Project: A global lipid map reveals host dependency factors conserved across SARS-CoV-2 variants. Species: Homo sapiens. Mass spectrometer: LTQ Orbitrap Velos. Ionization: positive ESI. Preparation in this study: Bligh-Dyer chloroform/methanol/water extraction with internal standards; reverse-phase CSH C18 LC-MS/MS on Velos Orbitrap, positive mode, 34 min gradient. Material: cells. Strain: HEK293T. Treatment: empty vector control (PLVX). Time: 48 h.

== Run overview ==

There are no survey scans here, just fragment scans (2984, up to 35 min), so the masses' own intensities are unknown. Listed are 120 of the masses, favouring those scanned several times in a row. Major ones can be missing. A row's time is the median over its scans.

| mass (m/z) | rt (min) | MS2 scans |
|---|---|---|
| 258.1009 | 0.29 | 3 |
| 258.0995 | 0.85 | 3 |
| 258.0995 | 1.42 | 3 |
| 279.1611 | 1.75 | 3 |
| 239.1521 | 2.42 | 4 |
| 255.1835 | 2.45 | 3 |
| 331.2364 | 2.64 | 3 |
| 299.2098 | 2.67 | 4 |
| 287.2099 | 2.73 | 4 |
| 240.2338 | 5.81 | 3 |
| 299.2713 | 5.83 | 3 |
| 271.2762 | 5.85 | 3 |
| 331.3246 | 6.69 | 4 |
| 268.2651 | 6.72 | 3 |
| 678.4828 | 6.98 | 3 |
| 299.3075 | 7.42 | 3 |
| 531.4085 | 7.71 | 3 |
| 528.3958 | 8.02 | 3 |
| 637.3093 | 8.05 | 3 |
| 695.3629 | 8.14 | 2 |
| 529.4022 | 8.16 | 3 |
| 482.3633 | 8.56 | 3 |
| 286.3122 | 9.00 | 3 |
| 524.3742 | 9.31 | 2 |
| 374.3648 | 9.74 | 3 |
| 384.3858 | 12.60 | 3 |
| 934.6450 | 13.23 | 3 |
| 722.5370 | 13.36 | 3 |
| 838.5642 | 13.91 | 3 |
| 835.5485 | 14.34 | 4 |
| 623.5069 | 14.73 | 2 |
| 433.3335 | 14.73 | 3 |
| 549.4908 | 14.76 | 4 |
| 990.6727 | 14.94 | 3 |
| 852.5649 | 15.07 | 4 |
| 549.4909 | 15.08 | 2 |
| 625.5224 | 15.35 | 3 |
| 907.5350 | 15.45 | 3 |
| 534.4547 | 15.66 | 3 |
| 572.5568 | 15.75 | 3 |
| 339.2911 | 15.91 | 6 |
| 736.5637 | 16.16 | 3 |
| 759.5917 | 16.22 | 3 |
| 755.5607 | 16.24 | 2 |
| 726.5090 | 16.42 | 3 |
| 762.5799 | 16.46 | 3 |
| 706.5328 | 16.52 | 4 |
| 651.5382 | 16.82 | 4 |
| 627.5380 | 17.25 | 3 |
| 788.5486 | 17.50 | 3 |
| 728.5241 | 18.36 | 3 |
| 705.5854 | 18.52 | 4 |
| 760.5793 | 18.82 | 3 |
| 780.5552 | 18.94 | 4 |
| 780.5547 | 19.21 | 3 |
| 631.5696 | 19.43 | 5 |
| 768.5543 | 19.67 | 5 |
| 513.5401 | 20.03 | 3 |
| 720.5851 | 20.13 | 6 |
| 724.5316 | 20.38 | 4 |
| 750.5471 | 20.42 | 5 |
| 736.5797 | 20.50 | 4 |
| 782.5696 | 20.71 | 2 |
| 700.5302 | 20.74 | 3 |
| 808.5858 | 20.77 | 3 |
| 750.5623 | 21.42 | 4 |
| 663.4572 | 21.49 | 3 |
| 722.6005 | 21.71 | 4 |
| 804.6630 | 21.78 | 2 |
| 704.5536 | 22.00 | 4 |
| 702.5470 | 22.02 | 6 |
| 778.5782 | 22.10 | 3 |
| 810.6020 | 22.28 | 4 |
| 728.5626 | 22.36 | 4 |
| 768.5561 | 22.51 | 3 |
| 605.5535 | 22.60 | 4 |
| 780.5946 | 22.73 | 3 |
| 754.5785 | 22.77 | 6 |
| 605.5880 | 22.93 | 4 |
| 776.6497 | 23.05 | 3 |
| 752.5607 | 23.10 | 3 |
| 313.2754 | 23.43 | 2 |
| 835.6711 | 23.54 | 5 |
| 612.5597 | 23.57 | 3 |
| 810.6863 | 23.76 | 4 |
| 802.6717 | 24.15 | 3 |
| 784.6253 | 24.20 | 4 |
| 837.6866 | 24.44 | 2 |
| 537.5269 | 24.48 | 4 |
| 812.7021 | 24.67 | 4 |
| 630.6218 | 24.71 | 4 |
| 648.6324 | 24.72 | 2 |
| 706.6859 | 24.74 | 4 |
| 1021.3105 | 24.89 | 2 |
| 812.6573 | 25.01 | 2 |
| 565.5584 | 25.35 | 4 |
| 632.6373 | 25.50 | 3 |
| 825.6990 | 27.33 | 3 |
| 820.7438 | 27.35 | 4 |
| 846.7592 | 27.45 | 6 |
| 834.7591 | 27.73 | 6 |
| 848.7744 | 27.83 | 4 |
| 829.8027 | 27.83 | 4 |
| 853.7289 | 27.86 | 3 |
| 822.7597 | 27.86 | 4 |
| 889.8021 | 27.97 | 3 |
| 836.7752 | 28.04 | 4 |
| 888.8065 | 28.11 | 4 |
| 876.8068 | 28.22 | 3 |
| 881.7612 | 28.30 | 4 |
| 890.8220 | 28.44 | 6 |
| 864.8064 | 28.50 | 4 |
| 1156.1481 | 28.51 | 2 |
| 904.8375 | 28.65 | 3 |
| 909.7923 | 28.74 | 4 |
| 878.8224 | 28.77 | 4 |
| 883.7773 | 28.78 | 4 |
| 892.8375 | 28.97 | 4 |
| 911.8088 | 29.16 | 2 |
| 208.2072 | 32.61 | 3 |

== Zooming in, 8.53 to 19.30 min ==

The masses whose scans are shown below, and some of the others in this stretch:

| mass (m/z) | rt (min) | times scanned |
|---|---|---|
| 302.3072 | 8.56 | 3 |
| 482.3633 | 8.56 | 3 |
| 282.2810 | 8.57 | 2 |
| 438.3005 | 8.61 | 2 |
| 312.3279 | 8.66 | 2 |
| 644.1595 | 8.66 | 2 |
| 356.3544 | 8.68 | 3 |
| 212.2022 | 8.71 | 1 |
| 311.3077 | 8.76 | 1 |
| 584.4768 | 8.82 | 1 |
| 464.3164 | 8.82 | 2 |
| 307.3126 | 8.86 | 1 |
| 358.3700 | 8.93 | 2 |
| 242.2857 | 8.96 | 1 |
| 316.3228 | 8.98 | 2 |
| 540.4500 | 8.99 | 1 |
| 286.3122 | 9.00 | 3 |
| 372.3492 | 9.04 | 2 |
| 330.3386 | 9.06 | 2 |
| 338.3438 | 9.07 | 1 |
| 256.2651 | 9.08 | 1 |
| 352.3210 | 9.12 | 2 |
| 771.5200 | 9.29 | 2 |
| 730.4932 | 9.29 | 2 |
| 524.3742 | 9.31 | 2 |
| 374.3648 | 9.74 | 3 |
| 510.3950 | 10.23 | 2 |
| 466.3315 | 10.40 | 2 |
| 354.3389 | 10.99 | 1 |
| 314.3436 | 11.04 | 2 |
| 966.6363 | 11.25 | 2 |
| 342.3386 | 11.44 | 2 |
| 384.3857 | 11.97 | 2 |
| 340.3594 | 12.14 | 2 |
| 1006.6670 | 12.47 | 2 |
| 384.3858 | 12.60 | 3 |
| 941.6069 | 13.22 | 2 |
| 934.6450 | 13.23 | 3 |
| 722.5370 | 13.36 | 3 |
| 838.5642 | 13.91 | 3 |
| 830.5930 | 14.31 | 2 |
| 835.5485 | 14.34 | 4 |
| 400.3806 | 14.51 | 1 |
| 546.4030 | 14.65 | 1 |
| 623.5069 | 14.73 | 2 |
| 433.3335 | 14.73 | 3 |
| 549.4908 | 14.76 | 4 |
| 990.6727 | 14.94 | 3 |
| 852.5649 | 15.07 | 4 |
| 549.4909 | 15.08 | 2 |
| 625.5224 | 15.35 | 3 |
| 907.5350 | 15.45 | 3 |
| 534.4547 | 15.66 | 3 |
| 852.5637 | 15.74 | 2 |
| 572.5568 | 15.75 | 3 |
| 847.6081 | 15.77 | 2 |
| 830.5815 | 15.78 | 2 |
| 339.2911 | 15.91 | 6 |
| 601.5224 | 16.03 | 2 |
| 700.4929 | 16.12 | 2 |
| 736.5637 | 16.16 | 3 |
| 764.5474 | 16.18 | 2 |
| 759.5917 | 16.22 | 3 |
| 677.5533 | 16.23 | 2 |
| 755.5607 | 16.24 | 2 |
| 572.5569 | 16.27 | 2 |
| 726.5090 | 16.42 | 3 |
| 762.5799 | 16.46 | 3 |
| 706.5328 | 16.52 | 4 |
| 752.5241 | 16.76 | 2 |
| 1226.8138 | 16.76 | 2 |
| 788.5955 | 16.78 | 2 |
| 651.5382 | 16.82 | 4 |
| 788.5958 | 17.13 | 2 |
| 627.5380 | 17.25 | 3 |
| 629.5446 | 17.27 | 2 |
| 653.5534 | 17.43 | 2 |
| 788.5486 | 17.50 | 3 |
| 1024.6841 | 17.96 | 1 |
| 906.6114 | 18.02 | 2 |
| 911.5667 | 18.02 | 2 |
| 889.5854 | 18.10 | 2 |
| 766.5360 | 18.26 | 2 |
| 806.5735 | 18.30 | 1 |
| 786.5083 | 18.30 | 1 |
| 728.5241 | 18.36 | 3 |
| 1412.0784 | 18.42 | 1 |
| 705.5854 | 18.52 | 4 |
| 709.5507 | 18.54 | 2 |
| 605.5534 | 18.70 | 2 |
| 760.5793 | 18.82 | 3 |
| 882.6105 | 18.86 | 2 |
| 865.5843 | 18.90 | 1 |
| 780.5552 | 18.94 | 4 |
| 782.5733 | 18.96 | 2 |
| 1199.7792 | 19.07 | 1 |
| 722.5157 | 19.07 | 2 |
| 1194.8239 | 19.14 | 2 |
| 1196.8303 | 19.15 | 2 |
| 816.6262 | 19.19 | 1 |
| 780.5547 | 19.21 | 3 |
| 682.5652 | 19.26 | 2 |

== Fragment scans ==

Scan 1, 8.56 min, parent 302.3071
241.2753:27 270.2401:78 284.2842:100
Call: Composition C18H40NO2+; not identified further. Much of the strong signal is not assigned to this ion.

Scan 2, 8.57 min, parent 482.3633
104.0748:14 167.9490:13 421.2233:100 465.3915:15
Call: Composition C24H53NO6P+; not identified further. A better scan would help confirm this. Much of the strong signal is not assigned to this ion.

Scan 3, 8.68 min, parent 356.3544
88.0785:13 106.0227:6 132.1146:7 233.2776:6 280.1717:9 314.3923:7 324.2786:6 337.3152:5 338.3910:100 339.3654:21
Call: Composition C22H46NO2+; not identified further. Much of the strong signal is not assigned to this ion.

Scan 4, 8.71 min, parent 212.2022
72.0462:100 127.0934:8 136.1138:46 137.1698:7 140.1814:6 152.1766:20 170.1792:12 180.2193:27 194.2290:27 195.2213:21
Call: Composition C13H26NO+; not identified further. A better scan would help confirm this. Much of the strong signal is not assigned to this ion.

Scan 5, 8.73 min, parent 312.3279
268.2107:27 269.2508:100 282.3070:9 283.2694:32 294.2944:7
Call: Ion formula probably C20H42NO+. Another ion of the same compound would help confirm this. Much of the strong signal is not assigned to this ion.

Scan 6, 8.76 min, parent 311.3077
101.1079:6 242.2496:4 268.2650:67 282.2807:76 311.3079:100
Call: C19H39N2O+; most likely C19H38N2O as [M+H]+. No structure assigned.
Peak formulas, by exact mass: 101.1079: C5H13N2+ | 242.2496: C15H32NO+ loss of C4H7N | 268.2650: C17H34NO+ loss of C2H5N | 282.2807: C18H36NO+ loss of CH3N | 311.3079: C19H39N2O+ (precursor)

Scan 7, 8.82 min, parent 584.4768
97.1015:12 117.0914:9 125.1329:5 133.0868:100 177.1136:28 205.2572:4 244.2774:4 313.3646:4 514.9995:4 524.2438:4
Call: Tentatively CCCCCCCCCCCCCCOCCOCCOCCOCCOCCOCCOCCOCCO or a related isomer (C30H62O9, [M+NH4]+).
Peak formulas, by exact mass: 97.1015: C7H13+ | 117.0914: C6H13O2+ | 125.1329: C9H17+ | 133.0868: C6H13O3+ | 177.1136: C8H17O4+

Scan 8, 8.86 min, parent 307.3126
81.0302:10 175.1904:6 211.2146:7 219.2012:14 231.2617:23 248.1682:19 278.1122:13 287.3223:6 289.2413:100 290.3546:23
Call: Ion formula probably C20H39N2+. A better scan would help confirm this. Much of the strong signal is not assigned to this ion.

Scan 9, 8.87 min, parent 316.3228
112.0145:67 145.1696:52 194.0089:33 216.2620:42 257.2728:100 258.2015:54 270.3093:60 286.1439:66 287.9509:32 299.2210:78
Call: Composition C19H42NO2+; not identified further. Much of the strong signal is not assigned to this ion.

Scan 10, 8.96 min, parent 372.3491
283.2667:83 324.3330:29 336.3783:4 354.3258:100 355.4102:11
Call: Ion formula probably C22H46NO3+. Much of the strong signal is not assigned to this ion.

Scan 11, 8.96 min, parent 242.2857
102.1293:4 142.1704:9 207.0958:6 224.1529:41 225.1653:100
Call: Composition C16H36N+; not identified further. Much of the strong signal is not assigned to this ion.

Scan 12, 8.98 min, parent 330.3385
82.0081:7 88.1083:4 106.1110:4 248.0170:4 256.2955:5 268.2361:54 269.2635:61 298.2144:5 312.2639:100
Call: Ion formula probably C20H44NO2+. Much of the strong signal is not assigned to this ion.

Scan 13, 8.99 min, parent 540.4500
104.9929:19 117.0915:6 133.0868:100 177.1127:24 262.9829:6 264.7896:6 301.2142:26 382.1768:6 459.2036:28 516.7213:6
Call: C28H62NO8+; most likely C28H58O8 as [M+NH4]+. No structure assigned. A better scan would help confirm this.
Chance of each structure for C28H58O8 [M+NH4]+: CCCCCCCCCCCCCCOCCOCCOCCOCCOCCOCCOCCO, p=0.25 | something else, p=0.75
Peak formulas, by exact mass: 117.0915: C6H13O2+

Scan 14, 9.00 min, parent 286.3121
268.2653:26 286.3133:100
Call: Ion formula probably C18H40NO+.

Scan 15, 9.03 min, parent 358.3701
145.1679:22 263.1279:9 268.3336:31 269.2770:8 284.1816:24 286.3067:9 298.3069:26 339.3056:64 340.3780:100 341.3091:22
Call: Ion formula probably C22H48NO2+.

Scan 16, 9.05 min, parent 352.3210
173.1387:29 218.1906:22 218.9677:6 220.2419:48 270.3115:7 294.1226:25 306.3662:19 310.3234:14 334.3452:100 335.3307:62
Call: Composition C20H43NNaO2+; not identified further. Another ion of the same compound would help confirm this. Much of the strong signal is not assigned to this ion.

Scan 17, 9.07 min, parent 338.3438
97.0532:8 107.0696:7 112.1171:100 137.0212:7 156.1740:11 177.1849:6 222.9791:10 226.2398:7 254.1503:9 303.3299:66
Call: Ion formula probably C22H44NO+. A better scan would help confirm this. Much of the strong signal is not assigned to this ion.

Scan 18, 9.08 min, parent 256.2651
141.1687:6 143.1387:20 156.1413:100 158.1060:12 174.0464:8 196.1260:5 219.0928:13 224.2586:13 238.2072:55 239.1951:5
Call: Ion formula probably C16H34NO+. A better scan would help confirm this. Much of the strong signal is not assigned to this ion.

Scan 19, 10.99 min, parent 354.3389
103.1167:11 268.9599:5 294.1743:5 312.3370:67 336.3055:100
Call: Composition C22H44NO2+; not identified further.

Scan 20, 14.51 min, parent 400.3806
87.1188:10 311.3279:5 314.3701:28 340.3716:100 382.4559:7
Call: Composition C24H50NO3+; not identified further.

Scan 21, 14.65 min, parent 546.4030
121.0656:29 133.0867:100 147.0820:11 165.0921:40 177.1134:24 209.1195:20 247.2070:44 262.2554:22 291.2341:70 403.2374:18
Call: Composition C29H56NO8+; not identified further.
Peak formulas, by exact mass: 121.0656: C8H9O+ | 147.0820: C10H11O+ | 165.0921: C10H13O2+ | 247.2070: C17H27O+ | 262.2554: C18H32N+ | 291.2341: C19H31O2+

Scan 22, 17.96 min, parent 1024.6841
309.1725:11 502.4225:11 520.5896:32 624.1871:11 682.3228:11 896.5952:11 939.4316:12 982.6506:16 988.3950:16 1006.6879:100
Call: Ion formula probably C52H98NO18+. A better scan would help confirm this.

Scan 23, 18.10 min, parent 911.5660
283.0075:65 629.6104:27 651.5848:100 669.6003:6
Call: C47H85NaO13P+; most likely C47H85O13P as [M+Na]+. No structure assigned. A better scan would help confirm this.
Peak formulas, by exact mass: 629.6104: C39H81O5+ | 651.5848: C39H81NaO3P+

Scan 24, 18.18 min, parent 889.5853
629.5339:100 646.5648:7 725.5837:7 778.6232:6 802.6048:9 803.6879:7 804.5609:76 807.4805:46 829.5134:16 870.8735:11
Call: Appears at about the same time as scan 23, and together they fit one molecule, C47H85O13P, as [M+Na]+ there and [M+H]+ here. So this ion is probably C47H86O13P+.

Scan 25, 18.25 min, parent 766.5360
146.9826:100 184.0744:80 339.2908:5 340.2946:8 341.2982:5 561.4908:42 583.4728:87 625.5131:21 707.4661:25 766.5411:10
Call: Composition C41H78NNaO8P+; not identified further. Class: Glycerophospholipids.
Peak formulas, by exact mass: 146.9826: C2H5NaO4P+ | 339.2908: C21H39O3+ | 707.4661: C38H69NaO8P+ loss of C3H9N | 766.5411: C41H78NNaO8P+ (precursor)

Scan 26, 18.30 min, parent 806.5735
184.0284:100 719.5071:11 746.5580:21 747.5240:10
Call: Ion formula probably C46H81NO8P+.

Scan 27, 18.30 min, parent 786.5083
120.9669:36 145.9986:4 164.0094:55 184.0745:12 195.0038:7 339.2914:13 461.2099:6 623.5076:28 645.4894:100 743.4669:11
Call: Ion formula probably C43H74NNaO8P+. Class: Glycerophospholipids.
Peak formulas, by exact mass: 145.9986: C2H6NNaO3P+ | 164.0094: C2H8NNaO4P+ | 195.0038: C3H9NaO6P+ | 339.2914: C21H39O3+ | 623.5076: C41H67O4+ | 743.4669: C41H69NaO8P+ loss of C2H5N

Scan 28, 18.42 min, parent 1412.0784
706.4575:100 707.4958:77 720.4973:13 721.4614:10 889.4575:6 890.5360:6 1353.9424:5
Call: Ion formula probably C76H153N2O16P2+. Another ion of the same compound would help confirm this. Much of the strong signal is not assigned to this ion.

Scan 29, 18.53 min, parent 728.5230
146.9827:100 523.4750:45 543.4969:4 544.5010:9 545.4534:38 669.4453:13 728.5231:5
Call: C38H76NNaO8P+; most likely C38H76NO8P as [M+Na]+. No structure assigned. Class: Glycerophospholipids.
Peak formulas, by exact mass: 146.9827: C2H5NaO4P+ | 523.4750: C33H63O4+ | 728.5231: C38H76NNaO8P+ (precursor)

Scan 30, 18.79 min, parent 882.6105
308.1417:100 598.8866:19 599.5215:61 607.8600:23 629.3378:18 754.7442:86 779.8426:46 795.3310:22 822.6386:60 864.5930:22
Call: Ion formula probably C45H89NO13P+. Another ion of the same compound would help confirm this.

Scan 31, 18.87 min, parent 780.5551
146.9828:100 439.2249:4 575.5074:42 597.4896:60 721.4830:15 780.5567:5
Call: C42H80NNaO8P+; most likely C42H80NO8P as [M+Na]+. No structure assigned. Class: Glycerophospholipids.
Peak formulas, by exact mass: 146.9828: C2H5NaO4P+ | 439.2249: C21H37NaO6P+ | 575.5074: C37H67O4+ | 721.4830: C39H71NaO8P+ loss of C3H9N | 780.5567: C42H80NNaO8P+ (precursor)

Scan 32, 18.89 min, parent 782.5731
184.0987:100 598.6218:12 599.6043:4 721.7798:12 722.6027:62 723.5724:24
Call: Tentatively the lipid PC 36:4 (C44H80NO8P, [M+H]+). A better scan would help confirm this.
Peak formulas, by exact mass: 184.0987: C9H14NO3+ | 723.5724: C43H80O6P+ loss of CHNO2

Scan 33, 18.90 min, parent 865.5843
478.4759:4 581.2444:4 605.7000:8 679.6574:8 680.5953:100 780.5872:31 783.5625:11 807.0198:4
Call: Ion formula probably C45H86O13P+. Another ion of the same compound would help confirm this.

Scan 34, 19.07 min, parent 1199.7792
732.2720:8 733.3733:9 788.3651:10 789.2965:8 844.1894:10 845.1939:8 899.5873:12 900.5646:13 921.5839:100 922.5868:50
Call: Ion formula probably C73H108NaO12+.

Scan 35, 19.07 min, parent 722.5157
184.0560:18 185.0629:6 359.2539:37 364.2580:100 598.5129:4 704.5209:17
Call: Ion formula probably C41H73NO7P+.

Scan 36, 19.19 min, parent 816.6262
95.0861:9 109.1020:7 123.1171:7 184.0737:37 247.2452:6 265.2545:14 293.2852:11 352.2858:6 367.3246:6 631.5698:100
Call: Small ions: 123.1171 C9H15+, 109.1020 C8H13+, 95.0861 C7H11+.

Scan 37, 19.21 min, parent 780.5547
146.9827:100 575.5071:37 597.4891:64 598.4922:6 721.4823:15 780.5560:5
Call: C42H80NNaO8P+; most likely C42H80NO8P as [M+Na]+. No structure assigned. Class: Glycerophospholipids.
Peak formulas, by exact mass: 146.9827: C2H5NaO4P+ | 575.5071: C37H67O4+ | 721.4823: C39H71NaO8P+ loss of C3H9N | 780.5560: C42H80NNaO8P+ (precursor)

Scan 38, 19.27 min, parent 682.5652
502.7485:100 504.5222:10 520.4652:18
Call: Likely inorganic or metal-containing ion. A better scan would help confirm this.

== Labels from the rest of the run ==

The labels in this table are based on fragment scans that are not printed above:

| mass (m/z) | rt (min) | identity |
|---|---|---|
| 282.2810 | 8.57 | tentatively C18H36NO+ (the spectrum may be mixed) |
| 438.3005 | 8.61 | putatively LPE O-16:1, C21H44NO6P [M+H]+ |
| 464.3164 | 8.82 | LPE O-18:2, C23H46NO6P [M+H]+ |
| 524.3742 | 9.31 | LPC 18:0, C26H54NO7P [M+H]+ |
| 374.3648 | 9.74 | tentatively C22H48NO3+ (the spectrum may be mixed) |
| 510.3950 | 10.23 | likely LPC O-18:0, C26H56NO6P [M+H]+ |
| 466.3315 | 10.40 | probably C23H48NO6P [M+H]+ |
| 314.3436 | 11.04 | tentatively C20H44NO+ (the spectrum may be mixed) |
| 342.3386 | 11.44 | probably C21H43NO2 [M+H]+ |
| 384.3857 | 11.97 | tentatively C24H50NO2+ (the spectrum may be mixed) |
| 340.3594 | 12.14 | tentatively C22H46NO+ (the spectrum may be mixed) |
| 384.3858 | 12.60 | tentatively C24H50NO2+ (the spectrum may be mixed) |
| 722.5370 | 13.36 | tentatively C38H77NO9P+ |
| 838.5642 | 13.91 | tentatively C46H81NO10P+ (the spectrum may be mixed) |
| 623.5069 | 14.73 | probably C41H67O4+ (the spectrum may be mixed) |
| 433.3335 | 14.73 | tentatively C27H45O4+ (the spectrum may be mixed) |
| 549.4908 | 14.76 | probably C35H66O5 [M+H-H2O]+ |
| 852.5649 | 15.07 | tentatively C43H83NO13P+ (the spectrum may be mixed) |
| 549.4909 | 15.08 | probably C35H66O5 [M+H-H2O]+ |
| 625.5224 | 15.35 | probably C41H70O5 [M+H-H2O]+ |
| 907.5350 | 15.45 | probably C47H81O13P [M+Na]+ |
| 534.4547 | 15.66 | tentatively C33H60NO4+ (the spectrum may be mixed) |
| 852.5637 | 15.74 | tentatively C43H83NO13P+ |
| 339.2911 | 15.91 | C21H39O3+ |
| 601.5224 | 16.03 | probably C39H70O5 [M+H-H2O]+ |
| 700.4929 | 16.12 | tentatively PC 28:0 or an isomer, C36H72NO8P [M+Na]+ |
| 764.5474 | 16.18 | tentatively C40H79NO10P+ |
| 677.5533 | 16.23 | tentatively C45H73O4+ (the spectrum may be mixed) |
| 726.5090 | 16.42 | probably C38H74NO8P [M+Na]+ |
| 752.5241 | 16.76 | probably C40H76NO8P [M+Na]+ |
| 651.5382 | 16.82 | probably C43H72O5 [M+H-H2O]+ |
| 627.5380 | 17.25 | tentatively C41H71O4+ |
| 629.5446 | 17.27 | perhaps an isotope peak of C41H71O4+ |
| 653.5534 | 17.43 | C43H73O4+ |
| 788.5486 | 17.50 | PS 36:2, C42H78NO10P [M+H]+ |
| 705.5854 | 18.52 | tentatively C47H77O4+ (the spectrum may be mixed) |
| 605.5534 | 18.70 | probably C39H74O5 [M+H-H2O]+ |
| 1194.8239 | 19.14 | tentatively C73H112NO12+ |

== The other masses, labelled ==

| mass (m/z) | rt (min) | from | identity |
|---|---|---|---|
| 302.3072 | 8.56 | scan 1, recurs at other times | probably C18H40NO2+ (the spectrum may be mixed) (perhaps background, or a peak's tail) |
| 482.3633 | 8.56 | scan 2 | probably C24H53NO6P+ (the spectrum may be mixed) |
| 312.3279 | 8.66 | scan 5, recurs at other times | tentatively C20H42NO+ (the spectrum may be mixed) (perhaps background, or a peak's tail) |
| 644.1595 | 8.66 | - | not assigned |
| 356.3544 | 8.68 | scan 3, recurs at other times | probably C22H46NO2+ (the spectrum may be mixed) (perhaps background, or a peak's tail) |
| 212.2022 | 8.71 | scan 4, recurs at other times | probably C13H26NO+ (the spectrum may be mixed) (perhaps background, or a peak's tail) |
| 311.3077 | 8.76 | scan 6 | probably C19H38N2O [M+H]+ |
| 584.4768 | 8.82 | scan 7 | tentatively CCCCCCCCCCCCCCOCCOCCOCCOCCOCCOCCOCCOCCO or an isomer, C30H62O9 [M+NH4]+, usually a lab contaminant |
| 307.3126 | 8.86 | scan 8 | tentatively C20H39N2+ (the spectrum may be mixed) |
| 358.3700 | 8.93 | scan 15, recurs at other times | tentatively C22H48NO2+ (perhaps background, or a peak's tail) |
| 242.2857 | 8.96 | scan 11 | probably C16H36N+ (the spectrum may be mixed) |
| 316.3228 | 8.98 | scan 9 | probably C19H42NO2+ (the spectrum may be mixed) |
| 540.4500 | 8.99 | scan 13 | probably C28H58O8 [M+NH4]+ |
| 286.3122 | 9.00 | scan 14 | tentatively C18H40NO+ |
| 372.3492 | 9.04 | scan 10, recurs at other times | tentatively C22H46NO3+ (the spectrum may be mixed) (perhaps background, or a peak's tail) |
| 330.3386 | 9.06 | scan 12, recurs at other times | tentatively C20H44NO2+ (the spectrum may be mixed) (perhaps background, or a peak's tail) |
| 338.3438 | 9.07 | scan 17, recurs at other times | tentatively C22H44NO+ (the spectrum may be mixed) (perhaps background, or a peak's tail) |
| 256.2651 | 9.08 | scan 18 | tentatively C16H34NO+ (the spectrum may be mixed) |
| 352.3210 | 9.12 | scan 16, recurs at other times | probably C20H43NNaO2+ (the spectrum may be mixed) (perhaps background, or a peak's tail) |
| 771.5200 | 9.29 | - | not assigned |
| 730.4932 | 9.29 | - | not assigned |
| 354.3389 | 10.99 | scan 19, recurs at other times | C22H44NO2+ (perhaps background, or a peak's tail) |
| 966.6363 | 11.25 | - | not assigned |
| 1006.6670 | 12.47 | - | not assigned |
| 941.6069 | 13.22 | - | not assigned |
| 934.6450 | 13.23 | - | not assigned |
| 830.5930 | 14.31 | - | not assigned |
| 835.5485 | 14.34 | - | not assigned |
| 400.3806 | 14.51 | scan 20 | C24H50NO3+ |
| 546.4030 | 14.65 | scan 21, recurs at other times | C29H56NO8+ (perhaps background, or a peak's tail) |
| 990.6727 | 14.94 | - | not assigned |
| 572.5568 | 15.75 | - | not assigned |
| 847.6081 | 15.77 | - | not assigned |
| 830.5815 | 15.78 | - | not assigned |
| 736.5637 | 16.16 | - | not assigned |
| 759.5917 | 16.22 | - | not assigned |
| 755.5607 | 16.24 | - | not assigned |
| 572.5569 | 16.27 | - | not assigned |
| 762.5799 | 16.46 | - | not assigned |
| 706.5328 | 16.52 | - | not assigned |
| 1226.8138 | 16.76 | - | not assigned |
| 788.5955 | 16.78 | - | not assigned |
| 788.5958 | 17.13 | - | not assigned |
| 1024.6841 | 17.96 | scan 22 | tentatively C52H98NO18+ |
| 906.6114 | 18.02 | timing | probably [M+NH4]+ of the molecule that gives 911.5667 (C47H85O13P) |
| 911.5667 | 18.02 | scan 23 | probably C47H85O13P [M+Na]+ |
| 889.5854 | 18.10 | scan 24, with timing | probably [M+H]+ of the molecule that gives 911.5667 (C47H85O13P) |
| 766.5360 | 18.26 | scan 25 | C41H78NNaO8P+ |
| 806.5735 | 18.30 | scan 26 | tentatively C46H81NO8P+ |
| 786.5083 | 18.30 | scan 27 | tentatively C43H74NNaO8P+ |
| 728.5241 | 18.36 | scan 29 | probably C38H76NO8P [M+Na]+ |
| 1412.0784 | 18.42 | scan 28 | tentatively C76H153N2O16P2+ (the spectrum may be mixed) |
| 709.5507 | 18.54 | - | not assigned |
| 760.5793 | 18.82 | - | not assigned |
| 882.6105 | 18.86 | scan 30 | tentatively C45H89NO13P+ |
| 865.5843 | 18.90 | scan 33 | tentatively C45H86O13P+ |
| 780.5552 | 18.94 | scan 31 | probably C42H80NO8P [M+Na]+ |
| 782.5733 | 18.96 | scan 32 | tentatively PC 36:4, C44H80NO8P [M+H]+ |
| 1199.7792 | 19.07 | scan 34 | tentatively C73H108NaO12+ |
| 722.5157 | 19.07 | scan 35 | tentatively C41H73NO7P+ |
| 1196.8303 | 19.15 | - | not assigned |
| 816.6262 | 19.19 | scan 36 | not assigned |
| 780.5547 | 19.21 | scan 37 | probably C42H80NO8P [M+Na]+ |
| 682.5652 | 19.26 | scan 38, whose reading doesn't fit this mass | not assigned |

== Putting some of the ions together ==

- At 18.02 min, 3 masses probably come from one molecule, C47H85O13P: 911.5667 [M+Na]+, 889.5854 [M+H]+ and 906.6114 [M+NH4]+.